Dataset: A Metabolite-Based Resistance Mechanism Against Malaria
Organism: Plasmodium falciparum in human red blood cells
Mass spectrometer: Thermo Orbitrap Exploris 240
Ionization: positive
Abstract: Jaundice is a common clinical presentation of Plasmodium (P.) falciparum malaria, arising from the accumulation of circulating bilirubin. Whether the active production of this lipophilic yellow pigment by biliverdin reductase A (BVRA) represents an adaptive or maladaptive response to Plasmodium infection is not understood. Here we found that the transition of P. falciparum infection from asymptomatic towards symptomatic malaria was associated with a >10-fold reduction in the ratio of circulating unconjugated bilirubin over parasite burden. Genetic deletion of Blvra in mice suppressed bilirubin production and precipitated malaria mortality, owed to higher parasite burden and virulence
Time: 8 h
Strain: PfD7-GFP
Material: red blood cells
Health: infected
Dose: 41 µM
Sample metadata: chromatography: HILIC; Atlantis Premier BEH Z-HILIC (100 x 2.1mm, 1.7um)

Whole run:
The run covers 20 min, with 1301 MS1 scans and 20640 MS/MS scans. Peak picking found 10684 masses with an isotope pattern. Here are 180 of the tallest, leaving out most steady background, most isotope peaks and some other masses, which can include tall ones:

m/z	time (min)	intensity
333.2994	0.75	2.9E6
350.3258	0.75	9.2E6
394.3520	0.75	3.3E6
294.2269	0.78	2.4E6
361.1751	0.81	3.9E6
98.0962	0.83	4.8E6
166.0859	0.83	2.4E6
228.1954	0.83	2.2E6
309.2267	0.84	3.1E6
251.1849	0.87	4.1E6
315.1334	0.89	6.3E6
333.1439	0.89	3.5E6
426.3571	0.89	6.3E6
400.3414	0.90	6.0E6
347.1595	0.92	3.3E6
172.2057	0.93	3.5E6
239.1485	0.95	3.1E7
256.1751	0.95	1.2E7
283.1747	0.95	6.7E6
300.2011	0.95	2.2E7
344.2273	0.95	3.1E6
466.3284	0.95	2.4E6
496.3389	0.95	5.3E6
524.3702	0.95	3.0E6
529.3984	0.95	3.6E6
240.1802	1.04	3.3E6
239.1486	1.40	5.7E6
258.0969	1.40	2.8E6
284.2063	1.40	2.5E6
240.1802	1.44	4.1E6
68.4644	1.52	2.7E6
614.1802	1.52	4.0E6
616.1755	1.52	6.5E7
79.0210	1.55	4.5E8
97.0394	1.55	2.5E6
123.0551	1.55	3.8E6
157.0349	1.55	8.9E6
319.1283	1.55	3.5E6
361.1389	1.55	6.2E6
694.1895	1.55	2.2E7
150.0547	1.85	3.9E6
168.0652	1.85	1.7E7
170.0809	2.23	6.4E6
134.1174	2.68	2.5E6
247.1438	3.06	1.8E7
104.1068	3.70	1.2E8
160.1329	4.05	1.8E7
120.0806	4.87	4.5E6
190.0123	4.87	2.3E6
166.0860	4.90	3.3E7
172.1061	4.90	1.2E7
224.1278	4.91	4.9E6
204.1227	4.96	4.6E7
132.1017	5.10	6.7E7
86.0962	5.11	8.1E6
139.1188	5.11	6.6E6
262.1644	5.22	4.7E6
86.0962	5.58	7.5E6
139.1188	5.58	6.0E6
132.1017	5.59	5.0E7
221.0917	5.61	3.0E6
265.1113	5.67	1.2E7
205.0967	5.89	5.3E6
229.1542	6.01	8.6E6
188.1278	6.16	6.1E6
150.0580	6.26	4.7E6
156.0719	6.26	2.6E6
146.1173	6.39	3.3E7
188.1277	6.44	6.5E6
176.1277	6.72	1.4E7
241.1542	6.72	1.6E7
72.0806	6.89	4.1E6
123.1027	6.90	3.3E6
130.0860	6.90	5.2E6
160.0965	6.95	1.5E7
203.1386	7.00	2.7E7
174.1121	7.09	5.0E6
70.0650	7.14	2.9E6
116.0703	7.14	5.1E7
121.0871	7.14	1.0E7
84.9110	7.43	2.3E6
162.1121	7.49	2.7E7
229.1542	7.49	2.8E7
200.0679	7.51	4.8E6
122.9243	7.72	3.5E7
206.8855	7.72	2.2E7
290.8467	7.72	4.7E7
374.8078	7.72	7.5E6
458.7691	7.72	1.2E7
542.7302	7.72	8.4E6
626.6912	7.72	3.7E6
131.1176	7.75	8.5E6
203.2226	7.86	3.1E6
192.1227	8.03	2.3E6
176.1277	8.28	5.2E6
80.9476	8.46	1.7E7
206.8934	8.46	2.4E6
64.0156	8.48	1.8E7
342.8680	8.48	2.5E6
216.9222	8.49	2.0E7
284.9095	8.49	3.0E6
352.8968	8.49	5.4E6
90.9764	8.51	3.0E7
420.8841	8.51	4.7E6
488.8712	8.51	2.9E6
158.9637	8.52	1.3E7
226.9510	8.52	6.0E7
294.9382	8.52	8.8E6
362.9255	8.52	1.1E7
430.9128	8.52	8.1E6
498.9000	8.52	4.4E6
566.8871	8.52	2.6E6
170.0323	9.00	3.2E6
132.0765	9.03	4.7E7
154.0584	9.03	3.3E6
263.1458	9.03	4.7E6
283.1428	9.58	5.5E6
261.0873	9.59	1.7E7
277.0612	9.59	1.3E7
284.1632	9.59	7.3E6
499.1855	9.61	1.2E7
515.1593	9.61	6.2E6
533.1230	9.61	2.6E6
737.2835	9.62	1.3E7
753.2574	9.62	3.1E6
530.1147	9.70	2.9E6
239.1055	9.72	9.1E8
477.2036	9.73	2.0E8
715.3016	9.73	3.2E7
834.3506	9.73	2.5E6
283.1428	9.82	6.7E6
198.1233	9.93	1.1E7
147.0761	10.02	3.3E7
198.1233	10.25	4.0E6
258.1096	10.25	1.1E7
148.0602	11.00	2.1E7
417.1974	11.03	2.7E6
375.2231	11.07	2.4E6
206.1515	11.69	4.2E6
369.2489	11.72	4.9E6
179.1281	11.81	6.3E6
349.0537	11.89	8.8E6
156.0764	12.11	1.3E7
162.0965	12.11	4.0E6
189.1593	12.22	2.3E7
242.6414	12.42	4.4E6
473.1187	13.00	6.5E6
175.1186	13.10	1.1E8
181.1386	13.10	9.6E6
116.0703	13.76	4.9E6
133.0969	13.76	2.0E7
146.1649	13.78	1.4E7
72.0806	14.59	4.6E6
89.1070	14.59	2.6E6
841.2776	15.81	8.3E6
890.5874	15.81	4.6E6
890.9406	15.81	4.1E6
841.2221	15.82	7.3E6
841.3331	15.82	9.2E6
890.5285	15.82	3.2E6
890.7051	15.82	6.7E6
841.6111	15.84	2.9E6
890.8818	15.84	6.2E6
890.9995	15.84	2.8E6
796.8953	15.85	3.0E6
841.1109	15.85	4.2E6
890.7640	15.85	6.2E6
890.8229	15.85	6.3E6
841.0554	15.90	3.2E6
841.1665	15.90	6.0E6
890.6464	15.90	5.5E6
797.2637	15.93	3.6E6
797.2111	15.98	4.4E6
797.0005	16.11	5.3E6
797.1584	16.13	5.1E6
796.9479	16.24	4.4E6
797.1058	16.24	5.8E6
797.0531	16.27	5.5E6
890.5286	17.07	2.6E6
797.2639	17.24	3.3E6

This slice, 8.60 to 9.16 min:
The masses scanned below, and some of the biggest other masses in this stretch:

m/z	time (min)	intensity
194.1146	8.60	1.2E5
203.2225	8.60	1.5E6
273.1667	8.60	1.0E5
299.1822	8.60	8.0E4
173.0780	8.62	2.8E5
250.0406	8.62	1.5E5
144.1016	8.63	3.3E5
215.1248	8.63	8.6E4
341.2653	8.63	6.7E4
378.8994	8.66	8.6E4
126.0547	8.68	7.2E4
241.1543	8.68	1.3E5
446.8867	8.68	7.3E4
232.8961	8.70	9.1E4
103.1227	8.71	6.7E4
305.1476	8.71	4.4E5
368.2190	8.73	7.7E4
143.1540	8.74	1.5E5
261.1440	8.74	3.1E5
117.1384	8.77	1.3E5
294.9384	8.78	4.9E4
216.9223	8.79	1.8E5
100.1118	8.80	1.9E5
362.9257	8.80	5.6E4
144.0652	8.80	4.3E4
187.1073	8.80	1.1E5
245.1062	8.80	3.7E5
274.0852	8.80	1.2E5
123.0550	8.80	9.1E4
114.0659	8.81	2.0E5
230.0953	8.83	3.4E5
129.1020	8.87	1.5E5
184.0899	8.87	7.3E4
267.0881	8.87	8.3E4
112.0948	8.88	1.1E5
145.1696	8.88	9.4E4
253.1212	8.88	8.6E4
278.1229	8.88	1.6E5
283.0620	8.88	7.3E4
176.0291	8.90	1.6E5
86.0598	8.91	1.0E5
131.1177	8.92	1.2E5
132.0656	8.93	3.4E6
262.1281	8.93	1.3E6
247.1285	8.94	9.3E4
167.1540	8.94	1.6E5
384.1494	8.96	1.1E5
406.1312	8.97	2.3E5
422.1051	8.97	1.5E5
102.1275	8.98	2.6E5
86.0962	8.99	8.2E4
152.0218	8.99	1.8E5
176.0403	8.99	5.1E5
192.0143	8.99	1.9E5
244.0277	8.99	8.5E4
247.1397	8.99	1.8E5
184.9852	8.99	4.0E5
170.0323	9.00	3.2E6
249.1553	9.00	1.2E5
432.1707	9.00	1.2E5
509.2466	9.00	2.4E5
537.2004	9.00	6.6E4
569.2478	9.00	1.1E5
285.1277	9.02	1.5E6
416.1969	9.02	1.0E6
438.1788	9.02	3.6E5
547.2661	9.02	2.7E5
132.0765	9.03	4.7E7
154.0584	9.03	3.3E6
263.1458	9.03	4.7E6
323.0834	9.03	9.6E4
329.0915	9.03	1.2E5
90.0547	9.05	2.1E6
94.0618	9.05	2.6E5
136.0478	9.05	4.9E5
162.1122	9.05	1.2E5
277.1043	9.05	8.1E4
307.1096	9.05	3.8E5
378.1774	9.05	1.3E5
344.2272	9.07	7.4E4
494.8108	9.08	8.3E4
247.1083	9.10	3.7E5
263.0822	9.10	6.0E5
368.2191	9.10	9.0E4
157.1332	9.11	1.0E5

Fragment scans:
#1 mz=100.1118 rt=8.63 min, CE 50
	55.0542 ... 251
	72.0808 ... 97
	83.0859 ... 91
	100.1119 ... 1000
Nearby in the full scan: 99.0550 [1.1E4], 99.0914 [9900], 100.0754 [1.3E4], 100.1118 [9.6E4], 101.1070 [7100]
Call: Ion C6H14N+, likely [M+H]+ of C6H13N; structure open. Confidence 0.88. Likely class: Organonitrogen compounds.
Candidates for C6H13N [M+H]+, with the chance of each: Cyclohexylamine, NC1CCCCC1 (12%); 2,2,3,3-tetramethylaziridine, CC1(C)NC1(C)C (4%); something else (84%)
Peak assignments: 55.0542 = C4H7+ (C2H7N lost); 72.0808 = C4H10N+ (C2H4 lost); 83.0859 = C6H11+ (NH3 lost); 100.1119 = precursor

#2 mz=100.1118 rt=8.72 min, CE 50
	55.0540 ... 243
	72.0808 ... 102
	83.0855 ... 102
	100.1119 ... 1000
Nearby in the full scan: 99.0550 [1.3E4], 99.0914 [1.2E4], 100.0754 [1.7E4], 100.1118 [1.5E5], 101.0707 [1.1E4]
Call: Ion C6H14N+, likely [M+H]+ of C6H13N; structure open. Confidence 0.88. Likely class: Organonitrogen compounds.
Candidates for C6H13N [M+H]+, with the chance of each: Cyclohexylamine, NC1CCCCC1 (12%); 2,2,3,3-tetramethylaziridine, CC1(C)NC1(C)C (4%); something else (84%)
Peak assignments: 55.0540 = C4H7+ (C2H7N lost); 72.0808 = C4H10N+ (C2H4 lost); 83.0855 = C6H11+ (NH3 lost); 100.1119 = precursor

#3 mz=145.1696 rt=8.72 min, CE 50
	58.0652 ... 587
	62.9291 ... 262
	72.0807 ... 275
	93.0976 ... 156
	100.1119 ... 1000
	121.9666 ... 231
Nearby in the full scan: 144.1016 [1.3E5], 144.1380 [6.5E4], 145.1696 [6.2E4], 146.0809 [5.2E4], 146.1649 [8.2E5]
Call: Ion C8H21N2+, likely [M+H]+ of C8H20N2; structure open. Confidence 0.98. Likely class: Organonitrogen compounds.
Candidates for C8H20N2 [M+H]+, with the chance of each: 1-N,1-N,3-N,3-N-tetramethylbutane-1,3-diamine, CC(CCN(C)C)N(C)C (12%); 1-N,3-N-diethylbutane-1,3-diamine, CCNCCC(C)NCC (3%); something else (85%)
Peak assignments: 58.0652 = C3H8N+ (C5H13N lost); 72.0807 = C4H10N+ (C4H11N lost); 100.1119 = C6H14N+ (C2H7N lost)

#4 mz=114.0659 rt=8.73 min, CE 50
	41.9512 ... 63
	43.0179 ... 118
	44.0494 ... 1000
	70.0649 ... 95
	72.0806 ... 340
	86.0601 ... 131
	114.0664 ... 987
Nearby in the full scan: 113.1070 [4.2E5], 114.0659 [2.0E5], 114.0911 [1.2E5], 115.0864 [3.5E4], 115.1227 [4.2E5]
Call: Likely Creatinine, CN1CC(=O)NC1=N (C4H7N3O, [M+H]+). Confidence 0.86.
Candidates for C4H7N3O [M+H]+, with the chance of each: Creatinine, CN1CC(=O)NC1=N (86%); something else (14%)
Peak assignments: 43.0179 = C2H3O+ (C2H5N3 lost); 44.0494 = C2H6N+ (C2H2N2O lost); 114.0664 = precursor

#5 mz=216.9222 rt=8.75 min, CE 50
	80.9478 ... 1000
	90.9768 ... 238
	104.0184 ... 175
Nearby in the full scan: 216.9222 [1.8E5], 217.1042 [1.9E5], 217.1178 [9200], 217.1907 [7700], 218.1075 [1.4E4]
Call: Probably not a sample metabolite as such: salt cluster ion, C2H2O4ClNa4+. A better scan would help confirm this. Confidence 0.95. The spectrum may be mixed.

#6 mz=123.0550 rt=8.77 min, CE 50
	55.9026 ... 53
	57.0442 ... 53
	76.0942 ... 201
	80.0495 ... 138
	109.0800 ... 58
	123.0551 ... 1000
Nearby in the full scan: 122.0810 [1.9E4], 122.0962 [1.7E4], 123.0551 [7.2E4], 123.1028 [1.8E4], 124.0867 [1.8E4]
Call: Tentative composition C6H7N2O+.

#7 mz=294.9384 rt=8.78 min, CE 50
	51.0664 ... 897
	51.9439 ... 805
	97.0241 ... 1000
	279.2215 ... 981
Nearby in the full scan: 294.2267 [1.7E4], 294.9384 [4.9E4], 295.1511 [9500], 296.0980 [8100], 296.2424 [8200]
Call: Reads as salt cluster ion. A better scan would help confirm this. Confidence 0.95.

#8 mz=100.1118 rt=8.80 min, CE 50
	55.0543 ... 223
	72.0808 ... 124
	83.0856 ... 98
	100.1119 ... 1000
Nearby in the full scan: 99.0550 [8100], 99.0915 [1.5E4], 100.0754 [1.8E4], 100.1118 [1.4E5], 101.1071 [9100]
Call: Ion C6H14N+, likely [M+H]+ of C6H13N; structure open. Confidence 0.88. Likely class: Organonitrogen compounds.
Candidates for C6H13N [M+H]+, with the chance of each: Cyclohexylamine, NC1CCCCC1 (12%); 2,2,3,3-tetramethylaziridine, CC1(C)NC1(C)C (4%); something else (84%)
Peak assignments: 55.0543 = C4H7+ (C2H7N lost); 72.0808 = C4H10N+ (C2H4 lost); 83.0856 = C6H11+ (NH3 lost); 100.1119 = precursor

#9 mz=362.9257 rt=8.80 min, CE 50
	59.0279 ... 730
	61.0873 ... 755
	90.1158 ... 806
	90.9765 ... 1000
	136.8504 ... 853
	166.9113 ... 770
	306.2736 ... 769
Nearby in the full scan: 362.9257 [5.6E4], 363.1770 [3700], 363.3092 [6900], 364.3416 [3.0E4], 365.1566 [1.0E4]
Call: Reads as salt cluster ion. A better scan would help confirm this. Confidence 0.94.

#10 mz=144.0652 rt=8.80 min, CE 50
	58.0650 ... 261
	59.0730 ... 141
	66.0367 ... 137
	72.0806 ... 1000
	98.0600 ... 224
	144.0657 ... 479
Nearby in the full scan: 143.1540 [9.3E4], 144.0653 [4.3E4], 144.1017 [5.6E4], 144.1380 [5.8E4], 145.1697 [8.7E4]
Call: Ion C6H10NO3+, likely [M+H]+ of C6H9NO3; structure open. Confidence 0.92.
Candidates for C6H9NO3 [M+H]+, with the chance of each: Trimethadione, CN1C(=O)OC(C)(C)C1=O (38%); something else (62%)
Peak assignments: 58.0650 = C3H8N+ (C3H2O3 lost); 72.0806 = C4H10N+ (C2O3 lost); 98.0600 = C5H8NO+ (CH2O2 lost); 144.0657 = precursor

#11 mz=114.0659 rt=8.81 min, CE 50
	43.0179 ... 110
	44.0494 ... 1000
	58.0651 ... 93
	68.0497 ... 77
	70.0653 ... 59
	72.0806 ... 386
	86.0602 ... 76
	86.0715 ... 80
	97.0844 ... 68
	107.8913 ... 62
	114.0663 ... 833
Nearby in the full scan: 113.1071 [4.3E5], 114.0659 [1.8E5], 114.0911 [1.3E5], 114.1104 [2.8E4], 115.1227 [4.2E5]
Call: Likely Creatinine, CN1CC(=O)NC1=N (C4H7N3O, [M+H]+). Confidence 0.87. Likely class: Carboxylic acids and derivatives. The spectrum may be mixed.
Candidates for C4H7N3O [M+H]+, with the chance of each: Creatinine, CN1CC(=O)NC1=N (87%); something else (13%)
Peak assignments: 43.0179 = C2H3O+ (C2H5N3 lost); 44.0494 = C2H6N+ (C2H2N2O lost); 58.0651 = C3H8N+ (CN2O lost); 86.0715 = C3H8N3+ (CO lost); 114.0663 = precursor

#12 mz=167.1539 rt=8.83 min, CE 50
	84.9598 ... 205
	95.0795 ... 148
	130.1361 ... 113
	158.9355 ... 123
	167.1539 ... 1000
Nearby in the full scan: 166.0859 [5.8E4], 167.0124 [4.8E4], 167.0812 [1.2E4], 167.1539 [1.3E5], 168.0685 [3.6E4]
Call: Tentative composition C10H19N2+.

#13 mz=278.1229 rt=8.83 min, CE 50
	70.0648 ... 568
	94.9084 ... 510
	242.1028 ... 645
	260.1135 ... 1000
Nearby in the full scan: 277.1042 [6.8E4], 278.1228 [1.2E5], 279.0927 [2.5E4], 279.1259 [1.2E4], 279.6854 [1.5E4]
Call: The ion is C11H20NO7+. Confidence 0.95.
Candidates for C11H19NO7 [M+H]+, with the chance of each: N-(1-Deoxy-1-fructosyl)proline, O=C(O)C1CCCN1CC1(O)OC(CO)C(O)C1O (28%); O=C(C1CCCN1)C(O)C1(O)OCC(O)C(O)C1O (4%); something else (68%)
Peak assignments: 70.0648 = C4H8N+; 242.1028 = C11H16NO5+ (2 H2O lost); 260.1135 = C11H18NO6+ (H2O lost)

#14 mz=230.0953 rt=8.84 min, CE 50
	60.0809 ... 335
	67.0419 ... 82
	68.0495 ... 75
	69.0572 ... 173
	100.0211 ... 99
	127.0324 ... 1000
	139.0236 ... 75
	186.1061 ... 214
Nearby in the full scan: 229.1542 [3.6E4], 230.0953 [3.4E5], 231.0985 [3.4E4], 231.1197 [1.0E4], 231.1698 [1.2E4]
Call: Level 2: Ergothioneine | C9H15N3O2S | [M+H]+ | c1[nH]c(=S)[nH]c1CC(C(=O)[O-])[N+](C)(C)C.
Peak assignments: 60.0809 = C3H10N+ protonated trimethylamine; 68.0495 = C4H6N+; 100.0211 = C4H6NS+; 127.0324 = C5H7N2S+; 186.1061 = C8H16N3S+ (CO2 lost)

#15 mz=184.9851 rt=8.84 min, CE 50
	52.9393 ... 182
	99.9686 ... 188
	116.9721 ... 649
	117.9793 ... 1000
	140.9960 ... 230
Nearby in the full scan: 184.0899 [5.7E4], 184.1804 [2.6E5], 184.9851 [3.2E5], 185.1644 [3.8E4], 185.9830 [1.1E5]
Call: Reads as inorganic or metal-containing ion. Confidence 0.65.

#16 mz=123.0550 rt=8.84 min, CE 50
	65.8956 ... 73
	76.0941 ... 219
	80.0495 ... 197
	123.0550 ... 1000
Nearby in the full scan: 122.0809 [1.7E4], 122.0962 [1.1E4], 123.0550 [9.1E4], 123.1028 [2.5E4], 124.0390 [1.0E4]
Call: Tentative composition C6H7N2O+.

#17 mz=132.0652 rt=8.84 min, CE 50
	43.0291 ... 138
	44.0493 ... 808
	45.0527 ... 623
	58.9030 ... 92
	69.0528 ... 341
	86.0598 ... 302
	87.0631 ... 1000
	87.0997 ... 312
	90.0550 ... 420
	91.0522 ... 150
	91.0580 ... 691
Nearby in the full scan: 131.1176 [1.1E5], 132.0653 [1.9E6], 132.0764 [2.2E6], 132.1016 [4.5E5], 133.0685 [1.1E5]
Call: The ion is C5H10NO3+. Some main peaks are unassigned, so the spectrum may be mixed. The spectrum may be mixed.

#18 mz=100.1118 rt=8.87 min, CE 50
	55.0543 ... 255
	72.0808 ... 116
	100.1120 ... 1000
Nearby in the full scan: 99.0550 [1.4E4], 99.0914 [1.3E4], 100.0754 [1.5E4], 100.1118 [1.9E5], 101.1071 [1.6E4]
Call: Ion C6H14N+, likely [M+H]+ of C6H13N; structure open. Confidence 0.87.
Peak assignments: 55.0543 = C4H7+ (C2H7N lost); 72.0808 = C4H10N+ (C2H4 lost); 100.1120 = precursor

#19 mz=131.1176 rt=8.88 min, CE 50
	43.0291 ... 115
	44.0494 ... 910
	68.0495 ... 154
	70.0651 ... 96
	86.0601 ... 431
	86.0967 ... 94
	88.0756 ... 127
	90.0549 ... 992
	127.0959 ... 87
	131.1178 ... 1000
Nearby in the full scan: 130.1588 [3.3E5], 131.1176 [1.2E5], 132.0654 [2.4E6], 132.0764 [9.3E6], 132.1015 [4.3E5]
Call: The ion is C6H15N2O+. Confidence 0.98.
Peak assignments: 44.0494 = C2H6N+ (C4H9NO lost); 68.0495 = C4H6N+; 70.0651 = C4H8N+ (C2H7NO lost); 86.0601 = C4H8NO+ (C2H7N lost); 86.0967 = C5H12N+ (CH3NO lost); 88.0756 = C4H10NO+ (C2H5N lost); 131.1178 = precursor

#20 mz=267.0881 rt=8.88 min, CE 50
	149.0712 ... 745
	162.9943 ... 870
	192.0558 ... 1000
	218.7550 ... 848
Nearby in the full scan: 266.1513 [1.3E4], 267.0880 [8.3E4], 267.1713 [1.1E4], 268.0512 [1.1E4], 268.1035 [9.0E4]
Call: The ion is C9H16N4NaO2S+. This ion alone may not settle the call. Confidence 0.93.
Peak assignments: 149.0712 = C8H9N2O+; 162.9943 = C5H4N2NaOS+; 192.0558 = C7H11N3NaS+ (C2H5NO2 lost)

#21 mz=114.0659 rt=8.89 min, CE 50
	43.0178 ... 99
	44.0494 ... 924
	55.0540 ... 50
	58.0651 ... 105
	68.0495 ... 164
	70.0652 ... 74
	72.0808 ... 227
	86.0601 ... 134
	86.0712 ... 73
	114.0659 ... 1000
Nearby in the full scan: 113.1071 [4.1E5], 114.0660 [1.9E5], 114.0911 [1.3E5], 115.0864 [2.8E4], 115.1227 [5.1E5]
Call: Likely Creatinine, CN1CC(=O)NC1=N (C4H7N3O, [M+H]+). Confidence 0.87.
Candidates for C4H7N3O [M+H]+, with the chance of each: Creatinine, CN1CC(=O)NC1=N (87%); something else (13%)
Peak assignments: 43.0178 = C2H3O+ (C2H5N3 lost); 44.0494 = C2H6N+ (C2H2N2O lost); 58.0651 = C3H8N+ (CN2O lost); 86.0712 = C3H8N3+ (CO lost); 114.0659 = precursor

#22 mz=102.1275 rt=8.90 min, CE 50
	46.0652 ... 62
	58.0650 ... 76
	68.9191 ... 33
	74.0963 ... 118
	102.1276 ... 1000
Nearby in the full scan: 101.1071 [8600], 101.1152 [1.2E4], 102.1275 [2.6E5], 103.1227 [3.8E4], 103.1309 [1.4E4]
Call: Likely Triethylamine, CCN(CC)CC (C6H15N, [M+H]+). Confidence 0.71. Likely class: Organonitrogen compounds.
Candidates for C6H15N [M+H]+, with the chance of each: Triethylamine, CCN(CC)CC (71%); something else (29%)
Peak assignments: 46.0652 = C2H8N+ (C4H8 lost); 58.0650 = C3H8N+ (C3H8 lost); 74.0963 = C4H12N+ (C2H4 lost); 102.1276 = precursor

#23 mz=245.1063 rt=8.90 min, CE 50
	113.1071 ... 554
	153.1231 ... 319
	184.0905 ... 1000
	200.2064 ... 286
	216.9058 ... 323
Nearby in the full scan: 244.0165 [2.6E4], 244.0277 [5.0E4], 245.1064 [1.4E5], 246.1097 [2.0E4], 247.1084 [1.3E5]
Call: The ion is C9H17N4O2S+. A better scan would help confirm this. Confidence 0.93.
Peak assignments: 113.1071 = C6H13N2+; 184.0905 = C8H14N3S+ (CH3NO2 lost)

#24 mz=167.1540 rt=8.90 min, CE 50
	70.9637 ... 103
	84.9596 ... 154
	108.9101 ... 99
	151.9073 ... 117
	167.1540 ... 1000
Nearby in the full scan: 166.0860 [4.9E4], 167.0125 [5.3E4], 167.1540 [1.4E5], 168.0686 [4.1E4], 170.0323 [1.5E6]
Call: Tentative composition C10H19N2+.

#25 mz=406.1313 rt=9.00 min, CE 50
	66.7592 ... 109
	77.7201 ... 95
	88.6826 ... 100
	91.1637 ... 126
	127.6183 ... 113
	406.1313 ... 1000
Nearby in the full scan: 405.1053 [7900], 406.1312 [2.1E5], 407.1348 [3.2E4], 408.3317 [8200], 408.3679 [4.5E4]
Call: The ion is C14H25NNaO11+. A better scan would help confirm this.

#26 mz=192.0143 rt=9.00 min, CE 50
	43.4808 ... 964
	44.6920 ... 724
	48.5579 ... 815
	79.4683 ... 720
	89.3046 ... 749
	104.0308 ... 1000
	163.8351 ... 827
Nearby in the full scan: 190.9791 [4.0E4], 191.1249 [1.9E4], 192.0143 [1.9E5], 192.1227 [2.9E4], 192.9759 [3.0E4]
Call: Tentative composition C4H8KN3NaO2+. This ion alone may not settle the call. Some main peaks are unassigned, so the spectrum may be mixed.

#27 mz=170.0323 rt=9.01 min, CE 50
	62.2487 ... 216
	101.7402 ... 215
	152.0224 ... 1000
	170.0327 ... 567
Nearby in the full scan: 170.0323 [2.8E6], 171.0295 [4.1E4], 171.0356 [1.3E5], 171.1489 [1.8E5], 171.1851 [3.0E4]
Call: Likely Creatine, CN(CC(=O)O)C(=N)N (C4H9N3O2, [M+K]+). Confidence 0.85. Likely class: Carboxylic acids and derivatives. This ion alone may not settle the call.
Peak assignments: 152.0224 = C4H7KN3O+ (H2O lost); 170.0327 = precursor

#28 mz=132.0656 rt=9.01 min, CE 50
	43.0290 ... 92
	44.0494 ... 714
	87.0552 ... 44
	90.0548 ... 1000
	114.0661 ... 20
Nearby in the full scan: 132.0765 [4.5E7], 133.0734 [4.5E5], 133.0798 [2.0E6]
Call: Tentatively N-acetylalanine, CC(=O)NC(C)C(=O)O (C5H9NO3, [M+H]+). Confidence 0.55. Likely class: Carboxylic acids and derivatives. A better scan would help confirm this. The spectrum may be mixed.
Candidates for C5H9NO3 [M+H]+, with the chance of each: N-acetylalanine, CC(=O)NC(C)C(=O)O (55%); something else (45%)
Peak assignments: 44.0494 = C2H6N+ (C3H4O3 lost); 90.0548 = C3H8NO2+ (C2H2O lost)

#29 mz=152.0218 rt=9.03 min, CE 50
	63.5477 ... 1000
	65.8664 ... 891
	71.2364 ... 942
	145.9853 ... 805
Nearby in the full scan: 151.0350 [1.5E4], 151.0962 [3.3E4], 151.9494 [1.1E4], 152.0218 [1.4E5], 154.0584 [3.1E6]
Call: Comes out with scan 27, which has this ion among its fragments, so it may be a piece formed before the scan. Going by this scan only: The ion is C4H7KN3O+. This ion alone may not settle the call. Some main peaks are unassigned, so the spectrum may be mixed.

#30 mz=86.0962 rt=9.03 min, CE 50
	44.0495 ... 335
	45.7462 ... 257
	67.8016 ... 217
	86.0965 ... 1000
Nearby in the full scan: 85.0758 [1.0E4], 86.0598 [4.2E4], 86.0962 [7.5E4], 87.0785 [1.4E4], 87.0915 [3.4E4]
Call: The ion is C5H12N+. A better scan would help confirm this.

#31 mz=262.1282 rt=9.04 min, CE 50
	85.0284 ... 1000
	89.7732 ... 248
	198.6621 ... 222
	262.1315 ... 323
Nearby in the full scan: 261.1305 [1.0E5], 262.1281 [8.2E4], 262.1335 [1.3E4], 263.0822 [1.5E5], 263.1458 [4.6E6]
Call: The ion is C11H20NO6+. A better scan would help confirm this. Confidence 0.93.
Peak assignments: 85.0284 = C4H5O2+

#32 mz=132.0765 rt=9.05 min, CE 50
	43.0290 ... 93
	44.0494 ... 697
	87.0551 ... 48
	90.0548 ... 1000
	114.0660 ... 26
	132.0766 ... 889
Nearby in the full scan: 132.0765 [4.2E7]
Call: Elutes with scan 27, and together they fit one molecule, C4H9N3O2, as [M+K]+ there and [M+H]+ here. Putatively Creatine (C4H9N3O2, [M+H]+): CN(CC(=O)O)C(=N)N. (Organic acids and derivatives / Carboxylic acids and derivatives).
Peak assignments: 44.0494 = C2H6N+ (C2H4N2O2 lost); 87.0551 = C3H7N2O+ (CH3NO lost); 90.0548 = C3H8NO2+ (CH2N2 lost); 114.0660 = C4H8N3O+ (H2O lost); 132.0766 = precursor

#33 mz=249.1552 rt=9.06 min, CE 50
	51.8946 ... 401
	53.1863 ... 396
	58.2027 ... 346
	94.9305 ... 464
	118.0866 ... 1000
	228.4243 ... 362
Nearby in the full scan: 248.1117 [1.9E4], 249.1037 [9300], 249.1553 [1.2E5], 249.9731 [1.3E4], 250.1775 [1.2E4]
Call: Tentative composition C9H21N4O4+. Some main peaks are unassigned, so the spectrum may be mixed.

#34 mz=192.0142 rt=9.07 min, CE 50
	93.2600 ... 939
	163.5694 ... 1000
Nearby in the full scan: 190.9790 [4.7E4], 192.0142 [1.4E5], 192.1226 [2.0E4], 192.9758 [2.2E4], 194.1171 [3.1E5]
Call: Tentative composition C4H8KN3NaO2+. This ion alone may not settle the call. Some main peaks are unassigned, so the spectrum may be mixed.

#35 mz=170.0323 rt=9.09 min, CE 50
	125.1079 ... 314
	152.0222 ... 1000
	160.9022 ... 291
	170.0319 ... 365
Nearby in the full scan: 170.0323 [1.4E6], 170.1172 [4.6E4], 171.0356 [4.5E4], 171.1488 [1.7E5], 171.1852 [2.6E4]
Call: Likely Creatine, CN(CC(=O)O)C(=N)N (C4H9N3O2, [M+K]+). Confidence 0.85. Likely class: Carboxylic acids and derivatives. This ion alone may not settle the call.
Peak assignments: 152.0222 = C4H7KN3O+ (H2O lost); 170.0319 = precursor

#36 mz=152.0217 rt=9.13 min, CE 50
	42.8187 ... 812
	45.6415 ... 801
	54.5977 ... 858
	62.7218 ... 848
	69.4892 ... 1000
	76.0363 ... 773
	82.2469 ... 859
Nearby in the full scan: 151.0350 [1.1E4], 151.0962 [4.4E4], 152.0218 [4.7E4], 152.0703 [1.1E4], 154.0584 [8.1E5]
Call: Appears at about the same time as scan 27, whose fragments include this mass, so it may be a piece formed before the scan. From this scan alone: The ion is C4H7KN3O+. This ion alone may not settle the call. Some main peaks are unassigned, so the spectrum may be mixed.

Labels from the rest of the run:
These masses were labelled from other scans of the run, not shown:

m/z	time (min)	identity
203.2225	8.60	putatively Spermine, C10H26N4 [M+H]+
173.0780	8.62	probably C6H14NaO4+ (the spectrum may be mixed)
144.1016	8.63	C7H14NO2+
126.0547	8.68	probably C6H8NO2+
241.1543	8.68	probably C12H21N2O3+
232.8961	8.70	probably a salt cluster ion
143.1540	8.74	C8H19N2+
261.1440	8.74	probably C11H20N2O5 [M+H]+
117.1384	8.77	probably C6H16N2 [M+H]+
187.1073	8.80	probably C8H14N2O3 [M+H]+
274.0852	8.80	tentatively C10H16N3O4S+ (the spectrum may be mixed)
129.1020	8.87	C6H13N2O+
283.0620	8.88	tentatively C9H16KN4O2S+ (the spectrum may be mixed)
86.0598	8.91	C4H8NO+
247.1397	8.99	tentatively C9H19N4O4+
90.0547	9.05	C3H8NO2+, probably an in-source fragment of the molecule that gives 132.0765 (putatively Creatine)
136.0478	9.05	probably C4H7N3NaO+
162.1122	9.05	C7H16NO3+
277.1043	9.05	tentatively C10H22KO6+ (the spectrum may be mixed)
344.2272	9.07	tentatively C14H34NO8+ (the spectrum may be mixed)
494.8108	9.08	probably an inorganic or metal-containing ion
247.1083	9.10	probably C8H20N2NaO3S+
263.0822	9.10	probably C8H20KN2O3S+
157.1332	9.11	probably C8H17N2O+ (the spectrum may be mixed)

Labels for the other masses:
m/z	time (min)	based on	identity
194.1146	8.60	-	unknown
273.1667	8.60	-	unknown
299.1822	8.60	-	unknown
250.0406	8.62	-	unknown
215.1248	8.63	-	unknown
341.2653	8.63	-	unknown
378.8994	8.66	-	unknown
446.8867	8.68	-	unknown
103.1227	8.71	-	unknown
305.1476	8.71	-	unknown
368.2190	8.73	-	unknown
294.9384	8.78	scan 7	probably a salt cluster ion
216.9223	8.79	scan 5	probably a salt cluster ion
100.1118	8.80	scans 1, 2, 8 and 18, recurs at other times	probably C6H13N [M+H]+ (perhaps background, or a peak's tail)
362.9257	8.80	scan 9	probably a salt cluster ion
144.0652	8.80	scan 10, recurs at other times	probably C6H9NO3 [M+H]+ (perhaps background, or a peak's tail)
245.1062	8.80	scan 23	probably C9H17N4O2S+
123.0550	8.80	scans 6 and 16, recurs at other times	tentatively C6H7N2O+ (perhaps background, or a peak's tail)
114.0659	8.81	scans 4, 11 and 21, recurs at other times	likely Creatinine, C4H7N3O [M+H]+ (perhaps background, or a peak's tail)
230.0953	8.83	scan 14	putatively Ergothioneine, C9H15N3O2S [M+H]+
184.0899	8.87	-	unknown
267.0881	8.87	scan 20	probably C9H16N4NaO2S+
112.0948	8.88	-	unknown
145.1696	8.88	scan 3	probably C8H20N2 [M+H]+
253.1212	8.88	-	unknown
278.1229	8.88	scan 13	C11H20NO7+
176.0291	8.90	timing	probably [M+2Na-H]+ of the molecule that gives 132.0656 (tentatively N-acetylalanine)
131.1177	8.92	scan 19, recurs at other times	C6H15N2O+ (perhaps background, or a peak's tail)
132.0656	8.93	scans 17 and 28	tentatively N-acetylalanine, C5H9NO3 [M+H]+ (the spectrum may be mixed)
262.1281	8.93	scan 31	probably C11H20NO6+
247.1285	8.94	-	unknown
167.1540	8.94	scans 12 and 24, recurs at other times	tentatively C10H19N2+ (perhaps background, or a peak's tail)
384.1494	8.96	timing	probably [M+H]+ of the molecule that gives 406.1312 (C14H25NO11)
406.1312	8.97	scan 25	probably C14H25NNaO11+, which with 384.1494 and 422.1051 fits [M+Na]+ of C14H25NO11
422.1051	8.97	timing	probably [M+K]+ of the molecule that gives 406.1312 (C14H25NO11)
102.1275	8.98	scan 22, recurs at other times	likely Triethylamine, C6H15N [M+H]+, usually a lab contaminant (perhaps background, or a peak's tail)
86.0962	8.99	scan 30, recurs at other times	probably C5H12N+ (perhaps background, or a peak's tail)
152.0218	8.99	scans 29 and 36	probably C4H7KN3O+ (the spectrum may be mixed)
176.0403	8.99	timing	probably [M+2Na-H]+ of the molecule that gives 132.0765 (putatively Creatine)
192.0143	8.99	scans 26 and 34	tentatively C4H8KN3NaO2+ (the spectrum may be mixed)
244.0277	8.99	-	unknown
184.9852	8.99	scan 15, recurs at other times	probably an inorganic or metal-containing ion (perhaps background, or a peak's tail)
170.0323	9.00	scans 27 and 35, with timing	probably [M+K]+ of the molecule that gives 132.0765 (putatively Creatine)
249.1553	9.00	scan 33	tentatively C9H21N4O4+ (the spectrum may be mixed)
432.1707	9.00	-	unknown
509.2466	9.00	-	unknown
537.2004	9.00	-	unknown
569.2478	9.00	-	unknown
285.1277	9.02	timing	probably [2M+Na]+ of the molecule that gives 132.0765 (putatively Creatine)
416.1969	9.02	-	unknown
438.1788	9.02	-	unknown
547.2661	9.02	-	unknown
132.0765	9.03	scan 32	putatively Creatine, C4H9N3O2 [M+H]+
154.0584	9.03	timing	probably [M+Na]+ of the molecule that gives 132.0765 (putatively Creatine)
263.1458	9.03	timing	probably [2M+H]+ of the molecule that gives 132.0765 (putatively Creatine)
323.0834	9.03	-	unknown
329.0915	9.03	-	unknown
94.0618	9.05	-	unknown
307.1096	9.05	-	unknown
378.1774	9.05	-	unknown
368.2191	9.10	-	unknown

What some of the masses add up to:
- At 8.93 min, 2 masses probably come from one molecule, tentatively N-acetylalanine (C5H9NO3): 132.0656 [M+H]+ and 176.0291 [M+2Na-H]+.
- At 8.97 min, 3 masses probably come from one molecule, C14H25NO11: 406.1312 [M+Na]+, 384.1494 [M+H]+ and 422.1051 [M+K]+.
- At 9.03 min, 7 masses probably come from one molecule, putatively Creatine (C4H9N3O2): 132.0765 [M+H]+, 154.0584 [M+Na]+, 170.0323 [M+K]+, 176.0403 [M+2Na-H]+, 263.1458 [2M+H]+, 285.1277 [2M+Na]+ and 90.0547 fragment.